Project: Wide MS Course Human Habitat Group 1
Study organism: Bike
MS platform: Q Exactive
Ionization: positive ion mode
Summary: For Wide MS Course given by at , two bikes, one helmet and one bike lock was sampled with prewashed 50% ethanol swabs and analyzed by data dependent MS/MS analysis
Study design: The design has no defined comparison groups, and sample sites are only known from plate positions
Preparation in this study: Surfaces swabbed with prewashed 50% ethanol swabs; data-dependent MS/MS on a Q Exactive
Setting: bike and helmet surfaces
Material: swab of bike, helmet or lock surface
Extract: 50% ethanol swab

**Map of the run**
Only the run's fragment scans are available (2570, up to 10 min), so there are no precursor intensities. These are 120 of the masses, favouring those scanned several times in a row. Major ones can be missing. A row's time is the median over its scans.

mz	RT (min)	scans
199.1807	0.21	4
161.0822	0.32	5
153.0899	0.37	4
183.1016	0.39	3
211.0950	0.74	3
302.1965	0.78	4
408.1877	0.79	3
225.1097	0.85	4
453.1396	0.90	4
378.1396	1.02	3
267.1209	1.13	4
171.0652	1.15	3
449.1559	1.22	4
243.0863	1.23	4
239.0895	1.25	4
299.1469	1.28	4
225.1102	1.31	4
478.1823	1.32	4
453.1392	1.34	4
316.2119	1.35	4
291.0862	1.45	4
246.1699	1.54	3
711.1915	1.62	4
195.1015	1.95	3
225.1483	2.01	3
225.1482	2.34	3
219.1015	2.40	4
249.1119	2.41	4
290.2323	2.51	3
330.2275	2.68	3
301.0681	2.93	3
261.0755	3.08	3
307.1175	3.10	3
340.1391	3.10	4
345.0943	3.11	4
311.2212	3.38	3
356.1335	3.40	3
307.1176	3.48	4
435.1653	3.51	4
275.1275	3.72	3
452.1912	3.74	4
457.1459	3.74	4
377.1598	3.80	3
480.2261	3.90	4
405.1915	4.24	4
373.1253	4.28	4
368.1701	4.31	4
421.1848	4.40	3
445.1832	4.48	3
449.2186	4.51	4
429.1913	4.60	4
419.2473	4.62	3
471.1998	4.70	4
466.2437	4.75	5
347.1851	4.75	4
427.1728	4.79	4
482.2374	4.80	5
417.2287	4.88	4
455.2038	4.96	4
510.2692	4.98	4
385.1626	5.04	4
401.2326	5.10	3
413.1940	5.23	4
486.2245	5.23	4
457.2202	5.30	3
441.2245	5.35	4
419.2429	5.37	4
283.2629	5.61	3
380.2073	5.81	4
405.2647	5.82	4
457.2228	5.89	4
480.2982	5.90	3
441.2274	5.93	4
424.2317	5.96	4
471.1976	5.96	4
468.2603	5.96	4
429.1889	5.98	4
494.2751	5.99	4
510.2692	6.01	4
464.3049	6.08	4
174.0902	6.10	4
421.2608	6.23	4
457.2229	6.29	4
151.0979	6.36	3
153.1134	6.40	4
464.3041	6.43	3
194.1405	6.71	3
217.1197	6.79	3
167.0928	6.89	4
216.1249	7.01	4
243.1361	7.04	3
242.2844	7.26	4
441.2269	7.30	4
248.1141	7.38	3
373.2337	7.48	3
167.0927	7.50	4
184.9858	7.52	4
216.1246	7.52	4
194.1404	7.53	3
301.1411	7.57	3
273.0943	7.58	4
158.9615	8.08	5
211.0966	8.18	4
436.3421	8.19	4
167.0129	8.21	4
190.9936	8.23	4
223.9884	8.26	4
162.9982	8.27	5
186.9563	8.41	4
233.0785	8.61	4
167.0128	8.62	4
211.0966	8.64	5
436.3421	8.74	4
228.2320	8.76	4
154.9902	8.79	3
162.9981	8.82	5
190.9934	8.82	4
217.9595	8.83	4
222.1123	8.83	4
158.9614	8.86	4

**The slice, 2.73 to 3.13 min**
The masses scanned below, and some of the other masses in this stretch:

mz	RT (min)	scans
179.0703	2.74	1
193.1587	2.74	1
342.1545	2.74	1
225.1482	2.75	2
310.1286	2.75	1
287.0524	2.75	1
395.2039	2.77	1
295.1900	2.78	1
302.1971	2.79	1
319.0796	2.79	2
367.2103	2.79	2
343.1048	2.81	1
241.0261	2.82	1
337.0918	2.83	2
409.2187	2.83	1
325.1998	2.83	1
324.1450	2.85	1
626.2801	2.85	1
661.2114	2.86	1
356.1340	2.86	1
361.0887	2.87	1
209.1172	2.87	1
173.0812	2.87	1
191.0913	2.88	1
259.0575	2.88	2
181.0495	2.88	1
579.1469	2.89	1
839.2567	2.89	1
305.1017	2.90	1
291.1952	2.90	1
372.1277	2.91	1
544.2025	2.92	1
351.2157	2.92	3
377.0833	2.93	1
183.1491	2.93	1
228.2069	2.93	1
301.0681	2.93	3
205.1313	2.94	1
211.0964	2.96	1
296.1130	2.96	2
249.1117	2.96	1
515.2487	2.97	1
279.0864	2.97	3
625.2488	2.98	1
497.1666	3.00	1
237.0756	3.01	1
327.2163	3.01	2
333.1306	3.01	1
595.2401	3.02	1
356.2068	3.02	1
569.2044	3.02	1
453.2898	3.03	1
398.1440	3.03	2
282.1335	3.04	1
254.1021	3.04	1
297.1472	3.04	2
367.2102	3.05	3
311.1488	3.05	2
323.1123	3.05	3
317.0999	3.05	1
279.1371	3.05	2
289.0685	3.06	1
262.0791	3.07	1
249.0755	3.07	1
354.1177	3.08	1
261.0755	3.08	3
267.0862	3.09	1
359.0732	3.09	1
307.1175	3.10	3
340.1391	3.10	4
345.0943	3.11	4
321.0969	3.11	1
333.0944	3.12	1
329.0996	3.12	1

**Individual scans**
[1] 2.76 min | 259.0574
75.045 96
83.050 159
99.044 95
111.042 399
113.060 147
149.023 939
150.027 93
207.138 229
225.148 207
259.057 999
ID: C12H12NaO5+; most likely C12H12O5 as [M+Na]+. No structure assigned. (p = 0.75).
Peak assignments: 259.057 C12H12NaO5+ precursor; 113.060 C6H9O2+; 111.042 C4H8NaO2+; 99.044 C5H7O2+; 83.050 C5H7O+; 75.045 C3H7O2+

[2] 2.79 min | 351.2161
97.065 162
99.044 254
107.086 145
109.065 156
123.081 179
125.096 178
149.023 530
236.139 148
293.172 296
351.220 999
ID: Fragments with one fitting formula: 109.065 C7H9O+, 107.086 C8H11+, 99.044 C5H7O2+, 97.065 C6H9O+. No confident formula. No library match.

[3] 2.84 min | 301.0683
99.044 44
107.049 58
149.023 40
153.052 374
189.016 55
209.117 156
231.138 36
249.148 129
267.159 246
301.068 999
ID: C14H14NaO6+; most likely C14H14O6 as [M+Na]+. No structure assigned. A better scan would help confirm this. (p = 0.72).
Peak assignments: 301.068 C14H14NaO6+ precursor; 189.016 C8H6NaO4+; 153.052 C6H10NaO3+; 107.049 C7H7O+; 99.044 C5H7O2+

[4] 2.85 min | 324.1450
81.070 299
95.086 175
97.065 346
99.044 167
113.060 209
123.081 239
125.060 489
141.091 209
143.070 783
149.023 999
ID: Tentative formulas, best first: C16H22NO6+ 0.63. Assuming C16H22NO6+: assigned ions: 143.070 C7H11O3+, 141.091 C8H13O2+, 125.060 C7H9O2+, 113.060 C6H9O2+, 99.044 C5H7O2+, 97.065 C6H9O+, 95.086 C7H11+, 81.070 C6H9+. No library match.

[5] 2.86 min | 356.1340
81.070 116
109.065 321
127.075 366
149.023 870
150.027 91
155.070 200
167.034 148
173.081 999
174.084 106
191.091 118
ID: C16H22NO8+; most likely C16H18O8 as [M+NH4]+. No structure assigned. (p = 0.98).
Peak assignments: 191.091 C8H15O5+; 173.081 C8H13O4+; 167.034 C8H7O4+; 155.070 C8H11O3+; 127.075 C7H11O2+; 109.065 C7H9O+; 81.070 C6H9+
Chance of each structure for C16H18O8 [M+NH4]+: O=C(O)CCCC(COC(=O)c1ccccc1C(=O)O)CC(=O)O (in silico): 0.08; O=C(O)CCCC(COC(=O)c1ccc(C(=O)O)cc1)CC(=O)O (in silico): 0.03; other: 0.89

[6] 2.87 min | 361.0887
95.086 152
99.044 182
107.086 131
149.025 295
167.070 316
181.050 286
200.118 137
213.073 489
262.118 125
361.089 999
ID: Elutes with scan 5, and the two masses fit one molecule, C16H18O8, as [M+NH4]+ there and [M+Na]+ here. The ion is then C16H18NaO8+.
Peak assignments: 361.089 C16H18NaO8+ precursor; 213.073 C8H14NaO5+; 181.050 C9H9O4+; 167.070 C9H11O3+; 107.086 C8H11+; 99.044 C5H7O2+; 95.086 C7H11+

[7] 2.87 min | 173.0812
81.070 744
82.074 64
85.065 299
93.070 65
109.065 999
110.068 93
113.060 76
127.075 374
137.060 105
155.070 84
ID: Composition C8H13O4+; not identified further. (p = 1.00).
Peak assignments: 155.070 C8H11O3+ loss of H2O; 137.060 C8H9O2+ loss of 2 H2O; 127.075 C7H11O2+ loss of CH2O2; 113.060 C6H9O2+ loss of C2H4O2; 109.065 C7H9O+ loss of CH2O2 + H2O; 93.070 C7H9+ loss of CH4O4; 85.065 C5H9O+ loss of C3H4O3; 81.070 C6H9+ loss of C2H4O4

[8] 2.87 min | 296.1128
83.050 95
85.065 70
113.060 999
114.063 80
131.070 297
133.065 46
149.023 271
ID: Elutes with scan 3, and the two masses fit one molecule, C14H14O6, as [M+Na]+ there and [M+NH4]+ here. That would make the ion C14H18NO6+.
Peak assignments: 133.065 C9H9O+; 131.070 C6H11O3+; 113.060 C6H9O2+; 85.065 C5H9O+; 83.050 C5H7O+
Chance of each structure for C14H14O6 [M+NH4]+: O=C(O)c1ccccc1C(=O)OC1COC2CCOC21 (in silico): 0.08; C=C(C)C(=O)C(O)COC(=O)c1ccccc1C(=O)O: 0.07; 2-(4,4-dimethyl-2-oxooxolan-3-yl)oxycarbonylbenzoic acid, CC1(C)COC(=O)C1OC(=O)c1ccccc1C(=O)O: 0.05; 2-(5-hydroxy-2-methylpent-2-enoyl)oxycarbonylbenzoic acid, CC(=CCCO)C(=O)OC(=O)c1ccccc1C(=O)O: 0.04; other: 0.76

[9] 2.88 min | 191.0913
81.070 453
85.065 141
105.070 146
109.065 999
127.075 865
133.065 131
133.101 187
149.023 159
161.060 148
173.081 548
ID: C8H15O5+; most likely C8H14O5 as [M+H]+. No structure assigned. (p = 0.85).
Peak assignments: 173.081 C8H13O4+ loss of H2O; 127.075 C7H11O2+ loss of CH2O2 + H2O; 109.065 C7H9O+; 85.065 C5H9O+; 81.070 C6H9+

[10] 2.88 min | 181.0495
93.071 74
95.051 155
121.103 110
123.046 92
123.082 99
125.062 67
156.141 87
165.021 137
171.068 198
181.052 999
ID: No confident formula. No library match.

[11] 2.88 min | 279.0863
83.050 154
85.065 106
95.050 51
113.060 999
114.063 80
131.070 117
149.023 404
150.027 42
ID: Best ion formula, uncertain: C14H15O6+. (p = 0.58).
Peak assignments: 131.070 C6H11O3+; 113.060 C6H9O2+; 95.050 C6H7O+; 85.065 C5H9O+; 83.050 C5H7O+

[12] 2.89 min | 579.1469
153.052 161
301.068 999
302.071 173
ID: Comes out with scan 3, and together they fit one molecule, C14H14O6, as [M+Na]+ there and [2M+Na]+ here. From this scan alone: Tentative formulas, best first: C26H31N2O9S2+ 0.30. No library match.

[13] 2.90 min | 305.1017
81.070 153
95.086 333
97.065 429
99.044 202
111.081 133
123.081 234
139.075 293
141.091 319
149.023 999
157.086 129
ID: C16H17O6+; most likely C16H16O6 as [M+H]+. No structure assigned. (p = 0.79).
Peak assignments: 157.086 C8H13O3+; 141.091 C8H13O2+; 139.075 C8H11O2+; 111.081 C7H11O+; 99.044 C5H7O2+; 97.065 C6H9O+; 95.086 C7H11+; 81.070 C6H9+

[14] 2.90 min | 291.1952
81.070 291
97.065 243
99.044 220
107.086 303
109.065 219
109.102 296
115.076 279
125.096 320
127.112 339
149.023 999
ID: C18H27O3+; most likely C18H26O3 as [M+H]+. No structure assigned. (p = 0.81).
Peak assignments: 127.112 C8H15O+; 115.076 C6H11O2+; 109.102 C8H13+; 109.065 C7H9O+; 107.086 C8H11+; 99.044 C5H7O2+; 97.065 C6H9O+; 81.070 C6H9+

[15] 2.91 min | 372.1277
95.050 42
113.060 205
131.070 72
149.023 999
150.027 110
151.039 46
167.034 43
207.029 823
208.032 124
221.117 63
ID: Fragments with one fitting formula: 131.070 C6H11O3+, 113.060 C6H9O2+. No confident formula. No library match.

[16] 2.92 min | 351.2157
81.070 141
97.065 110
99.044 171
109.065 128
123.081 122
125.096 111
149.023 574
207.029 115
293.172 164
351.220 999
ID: Fragments with one fitting formula: 109.065 C7H9O+, 99.044 C5H7O2+, 97.065 C6H9O+, 81.070 C6H9+. Tentative formulas, best first: C20H31O5+ 0.48. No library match.

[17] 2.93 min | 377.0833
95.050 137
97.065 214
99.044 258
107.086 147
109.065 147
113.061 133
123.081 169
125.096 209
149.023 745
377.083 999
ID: Fragments with one fitting formula: 109.065 C7H9O+, 107.086 C8H11+, 99.044 C5H7O2+, 97.065 C6H9O+, 95.050 C6H7O+. Tentative formulas, best first: C11H22O12P+ 0.36; C22H17O4S+ 0.31; C13H17N2O11+ 0.17. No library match.

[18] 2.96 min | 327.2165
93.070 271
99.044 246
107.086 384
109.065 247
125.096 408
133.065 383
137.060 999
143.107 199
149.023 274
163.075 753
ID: C18H31O5+; most likely C18H30O5 as [M+H]+. No structure assigned. (p = 0.93).
Peak assignments: 163.075 C10H11O2+; 143.107 C8H15O2+; 137.060 C8H9O2+; 133.065 C9H9O+; 109.065 C7H9O+; 107.086 C8H11+; 99.044 C5H7O2+; 93.070 C7H9+

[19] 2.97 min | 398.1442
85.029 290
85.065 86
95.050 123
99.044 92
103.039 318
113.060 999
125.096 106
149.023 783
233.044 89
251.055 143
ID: Best ion formula, uncertain: C18H24NO9+. (p = 0.80).
Peak assignments: 251.055 C12H11O6+; 233.044 C12H9O5+; 113.060 C6H9O2+; 103.039 C4H7O3+; 99.044 C5H7O2+; 95.050 C6H7O+; 85.065 C5H9O+; 85.029 C4H5O2+

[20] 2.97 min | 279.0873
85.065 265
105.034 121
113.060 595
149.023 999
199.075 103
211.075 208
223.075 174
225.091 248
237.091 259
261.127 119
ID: Fragments with one fitting formula: 113.060 C6H9O2+, 85.065 C5H9O+. Tentative formulas, best first: C14H15O6+ 0.12. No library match.

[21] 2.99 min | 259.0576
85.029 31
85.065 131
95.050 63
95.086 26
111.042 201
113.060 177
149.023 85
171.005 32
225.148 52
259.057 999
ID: C12H12NaO5+; most likely C12H12O5 as [M+Na]+. No structure assigned. (p = 0.76).
Peak assignments: 259.057 C12H12NaO5+ precursor; 113.060 C6H9O2+; 111.042 C4H8NaO2+; 95.050 C6H7O+; 85.065 C5H9O+; 85.029 C4H5O2+

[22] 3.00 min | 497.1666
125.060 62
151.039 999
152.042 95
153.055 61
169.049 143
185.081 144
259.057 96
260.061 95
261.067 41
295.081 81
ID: [M+H]+ of C23H28O12; a weak lead is COc1cc(C(=O)OCC2OC(Oc3cc(OC)c(OC)c(OC)c3)C(O)C(O)C2O)ccc1O or something close to it. (p = 0.51).
Peak assignments: 295.081 C14H15O7+; 185.081 C9H13O4+; 169.049 C8H9O4+; 153.055 C8H9O3+; 151.039 C8H7O3+; 125.060 C7H9O2+

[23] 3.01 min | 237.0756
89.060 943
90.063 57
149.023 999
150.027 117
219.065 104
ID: Best ion formula, uncertain: C12H13O5+. (p = 0.85).
Peak assignments: 219.065 C12H11O4+ loss of H2O; 89.060 C4H9O2+
Chance of each structure: 2-[2-(2-hydroxyethoxy)ethoxycarbonyl]benzoic acid, O=C(O)c1ccccc1C(=O)OCCOCCO as [M+H-H2O]+: 0.30; O=C1OCCOCCOC(=O)c2ccccc21 as [M+H]+: 0.06; bis(2-hydroxyethyl) benzene-1,2-dicarboxylate, O=C(OCCO)c1ccccc1C(=O)OCCO as [M+H-H2O]+: 0.05; O=C1OCCOCCOC(=O)c2ccc1cc2 as [M+H]+: 0.04; 2-(2-ethenoxyethoxycarbonyl)benzoic acid, C=COCCOC(=O)c1ccccc1C(=O)O as [M+H]+: 0.04; other: 0.51

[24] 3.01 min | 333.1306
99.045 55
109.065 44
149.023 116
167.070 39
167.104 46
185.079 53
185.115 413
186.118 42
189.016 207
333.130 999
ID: C16H22NaO6+; most likely C16H22O6 as [M+Na]+. No structure assigned. (p = 0.99).
Peak assignments: 333.130 C16H22NaO6+ precursor; 189.016 C8H6NaO4+; 185.115 C8H18NaO3+; 185.079 C7H14NaO4+; 167.104 C8H16NaO2+; 167.070 C9H11O3+; 109.065 C7H9O+; 99.045 C5H7O2+

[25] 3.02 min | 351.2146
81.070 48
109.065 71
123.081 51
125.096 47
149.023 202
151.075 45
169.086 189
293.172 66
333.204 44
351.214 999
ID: Losses from the precursor: H2O to 333.204. Fragments with one fitting formula: 109.065 C7H9O+, 81.070 C6H9+. Tentative formulas, best first: C18H32NaO5+ 0.30. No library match.

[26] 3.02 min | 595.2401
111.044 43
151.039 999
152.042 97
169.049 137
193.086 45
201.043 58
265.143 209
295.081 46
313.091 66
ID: Best ion formula, uncertain: C29H39O13+. (p = 0.81).
Peak assignments: 313.091 C14H17O8+; 295.081 C14H15O7+; 265.143 C15H21O4+; 193.086 C11H13O3+; 169.049 C8H9O4+; 151.039 C8H7O3+; 111.044 C6H7O2+

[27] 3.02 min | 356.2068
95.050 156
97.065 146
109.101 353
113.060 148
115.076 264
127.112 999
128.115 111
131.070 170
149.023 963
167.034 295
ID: Composition C18H30NO6+; not identified further. (p = 0.91).
Peak assignments: 167.034 C8H7O4+; 131.070 C6H11O3+; 127.112 C8H15O+; 115.076 C6H11O2+; 113.060 C6H9O2+; 109.101 C8H13+; 97.065 C6H9O+; 95.050 C6H7O+

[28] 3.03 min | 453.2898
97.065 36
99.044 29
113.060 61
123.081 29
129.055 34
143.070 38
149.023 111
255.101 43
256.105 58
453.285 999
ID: Fragments with one fitting formula: 143.070 C7H11O3+, 129.055 C6H9O3+, 113.060 C6H9O2+, 99.044 C5H7O2+, 97.065 C6H9O+. No confident formula. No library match.

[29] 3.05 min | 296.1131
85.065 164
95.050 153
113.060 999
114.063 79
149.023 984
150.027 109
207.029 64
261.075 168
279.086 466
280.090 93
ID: This mass peaks at the same time as that of scan 3, and the two masses fit one molecule, C14H14O6, as [M+Na]+ there and [M+NH4]+ here. That would make the ion C14H18NO6+.
Peak assignments: 279.086 C14H15O6+ loss of NH3; 261.075 C14H13O5+ loss of H2O + NH3; 207.029 C10H7O5+ loss of C4H11NO; 113.060 C6H9O2+; 95.050 C6H7O+; 85.065 C5H9O+

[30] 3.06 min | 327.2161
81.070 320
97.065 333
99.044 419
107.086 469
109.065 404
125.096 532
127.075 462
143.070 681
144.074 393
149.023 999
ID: C18H31O5+; most likely C18H30O5 as [M+H]+. No structure assigned. (p = 0.89).
Peak assignments: 143.070 C7H11O3+; 127.075 C7H11O2+; 109.065 C7H9O+; 107.086 C8H11+; 99.044 C5H7O2+; 97.065 C6H9O+; 81.070 C6H9+

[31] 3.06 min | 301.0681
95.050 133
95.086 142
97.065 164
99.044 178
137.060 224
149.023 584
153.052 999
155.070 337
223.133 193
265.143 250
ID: Fragments with one fitting formula: 155.070 C8H11O3+, 99.044 C5H7O2+, 97.065 C6H9O+, 95.086 C7H11+, 95.050 C6H7O+. Tentative formulas, best first: C14H14NaO6+ 0.12. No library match.

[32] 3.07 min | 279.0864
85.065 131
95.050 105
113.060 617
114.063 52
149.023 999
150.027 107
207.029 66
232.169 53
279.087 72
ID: Best ion formula, uncertain: C14H15O6+. (p = 0.58).
Peak assignments: 279.087 C14H15O6+ precursor; 207.029 C10H7O5+ loss of C4H8O; 113.060 C6H9O2+; 95.050 C6H7O+; 85.065 C5H9O+

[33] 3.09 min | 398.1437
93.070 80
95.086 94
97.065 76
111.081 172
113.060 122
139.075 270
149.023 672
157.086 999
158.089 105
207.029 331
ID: Best ion formula, uncertain: C18H24NO9+. A better scan would help confirm this. (p = 0.75).
Peak assignments: 207.029 C10H7O5+; 157.086 C8H13O3+; 139.075 C8H11O2+; 113.060 C6H9O2+; 111.081 C7H11O+; 97.065 C6H9O+; 95.086 C7H11+; 93.070 C7H9+

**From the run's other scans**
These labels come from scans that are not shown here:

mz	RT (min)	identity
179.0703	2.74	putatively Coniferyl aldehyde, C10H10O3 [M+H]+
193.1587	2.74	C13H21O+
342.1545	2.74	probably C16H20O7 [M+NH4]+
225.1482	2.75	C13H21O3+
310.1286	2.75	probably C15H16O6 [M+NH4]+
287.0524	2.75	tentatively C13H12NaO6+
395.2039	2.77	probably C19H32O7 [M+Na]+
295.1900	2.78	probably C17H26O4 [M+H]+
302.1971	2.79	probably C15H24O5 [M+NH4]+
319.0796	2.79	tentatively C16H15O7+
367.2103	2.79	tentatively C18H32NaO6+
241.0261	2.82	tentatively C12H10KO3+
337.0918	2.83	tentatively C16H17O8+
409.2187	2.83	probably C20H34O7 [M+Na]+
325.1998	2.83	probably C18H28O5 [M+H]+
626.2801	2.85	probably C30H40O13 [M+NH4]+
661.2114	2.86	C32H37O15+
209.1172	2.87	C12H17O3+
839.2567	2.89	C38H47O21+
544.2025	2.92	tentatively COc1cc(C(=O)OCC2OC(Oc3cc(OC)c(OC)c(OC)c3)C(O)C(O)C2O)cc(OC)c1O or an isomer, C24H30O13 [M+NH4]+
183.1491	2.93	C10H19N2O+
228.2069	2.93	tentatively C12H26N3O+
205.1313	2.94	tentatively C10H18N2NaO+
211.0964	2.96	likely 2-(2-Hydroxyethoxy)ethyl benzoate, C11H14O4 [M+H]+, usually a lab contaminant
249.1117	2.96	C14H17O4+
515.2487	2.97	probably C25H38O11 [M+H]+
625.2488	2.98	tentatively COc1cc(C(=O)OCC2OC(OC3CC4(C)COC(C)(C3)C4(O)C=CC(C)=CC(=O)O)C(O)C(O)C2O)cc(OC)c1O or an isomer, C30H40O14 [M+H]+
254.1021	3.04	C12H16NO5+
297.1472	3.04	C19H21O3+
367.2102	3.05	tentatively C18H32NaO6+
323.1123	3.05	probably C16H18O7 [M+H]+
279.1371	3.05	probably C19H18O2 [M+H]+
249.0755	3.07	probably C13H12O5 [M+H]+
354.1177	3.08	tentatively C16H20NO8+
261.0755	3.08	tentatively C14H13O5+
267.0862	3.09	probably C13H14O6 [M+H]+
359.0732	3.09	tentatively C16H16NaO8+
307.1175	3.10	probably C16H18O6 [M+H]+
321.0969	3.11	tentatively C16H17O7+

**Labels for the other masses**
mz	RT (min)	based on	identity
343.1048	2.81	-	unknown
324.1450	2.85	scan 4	unknown
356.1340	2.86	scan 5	probably C16H18O8 [M+NH4]+
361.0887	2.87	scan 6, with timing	probably [M+Na]+ of the molecule that gives 356.1340 (C16H18O8)
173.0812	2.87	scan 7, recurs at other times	C8H13O4+ (perhaps background, or a peak's tail)
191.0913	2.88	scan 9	probably C8H14O5 [M+H]+
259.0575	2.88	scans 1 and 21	probably C12H12O5 [M+Na]+
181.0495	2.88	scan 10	unknown
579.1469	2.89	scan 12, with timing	probably [2M+Na]+ of the molecule that gives 296.1130 (C14H14O6)
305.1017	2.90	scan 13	probably C16H16O6 [M+H]+
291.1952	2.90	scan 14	probably C18H26O3 [M+H]+
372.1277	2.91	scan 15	unknown
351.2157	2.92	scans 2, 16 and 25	unknown
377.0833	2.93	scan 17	unknown
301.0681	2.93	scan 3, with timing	probably [M+Na]+ of the molecule that gives 296.1130 (C14H14O6)
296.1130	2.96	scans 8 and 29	probably C14H14O6 [M+NH4]+
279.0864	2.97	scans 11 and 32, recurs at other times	tentatively C14H15O6+ (perhaps background, or a peak's tail)
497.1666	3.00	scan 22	tentatively COc1cc(C(=O)OCC2OC(Oc3cc(OC)c(OC)c(OC)c3)C(O)C(O)C2O)ccc1O or an isomer, C23H28O12 [M+H]+
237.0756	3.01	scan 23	tentatively C12H13O5+
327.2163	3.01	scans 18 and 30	probably C18H30O5 [M+H]+
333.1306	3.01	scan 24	probably C16H22O6 [M+Na]+
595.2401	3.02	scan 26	tentatively C29H39O13+
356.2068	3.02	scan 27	C18H30NO6+
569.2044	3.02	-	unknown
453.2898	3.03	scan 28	unknown
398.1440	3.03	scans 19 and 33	tentatively C18H24NO9+
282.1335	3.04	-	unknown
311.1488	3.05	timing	probably [M+H]+ of the molecule that gives 333.1306 (C16H22O6)
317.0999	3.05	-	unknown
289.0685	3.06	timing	probably [M+Na]+ of the molecule that gives 267.0862 (C13H14O6)
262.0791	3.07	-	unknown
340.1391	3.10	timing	probably [M+NH4]+ of the molecule that gives 323.1123 (C16H18O7)
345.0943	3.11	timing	probably [M+Na]+ of the molecule that gives 323.1123 (C16H18O7)
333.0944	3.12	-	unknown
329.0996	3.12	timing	probably [M+Na]+ of the molecule that gives 307.1175 (C16H18O6)

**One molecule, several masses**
- At 2.86 min, 2 masses probably come from one molecule, C16H18O8: 356.1340 [M+NH4]+ and 361.0887 [M+Na]+.
- At 2.96 min, 3 masses probably come from one molecule, C14H14O6: 296.1130 [M+NH4]+, 301.0681 [M+Na]+ and 579.1469 [2M+Na]+.
- At 3.01 min, 2 masses probably come from one molecule, C16H22O6: 333.1306 [M+Na]+ and 311.1488 [M+H]+.
- At 3.05 min, 3 masses probably come from one molecule, C16H18O7: 323.1123 [M+H]+, 345.0943 [M+Na]+ and 340.1391 [M+NH4]+.
- At 3.09 min, 2 masses probably come from one molecule, C13H14O6: 267.0862 [M+H]+ and 289.0685 [M+Na]+.
- At 3.10 min, 2 masses probably come from one molecule, C16H18O6: 307.1175 [M+H]+ and 329.0996 [M+Na]+.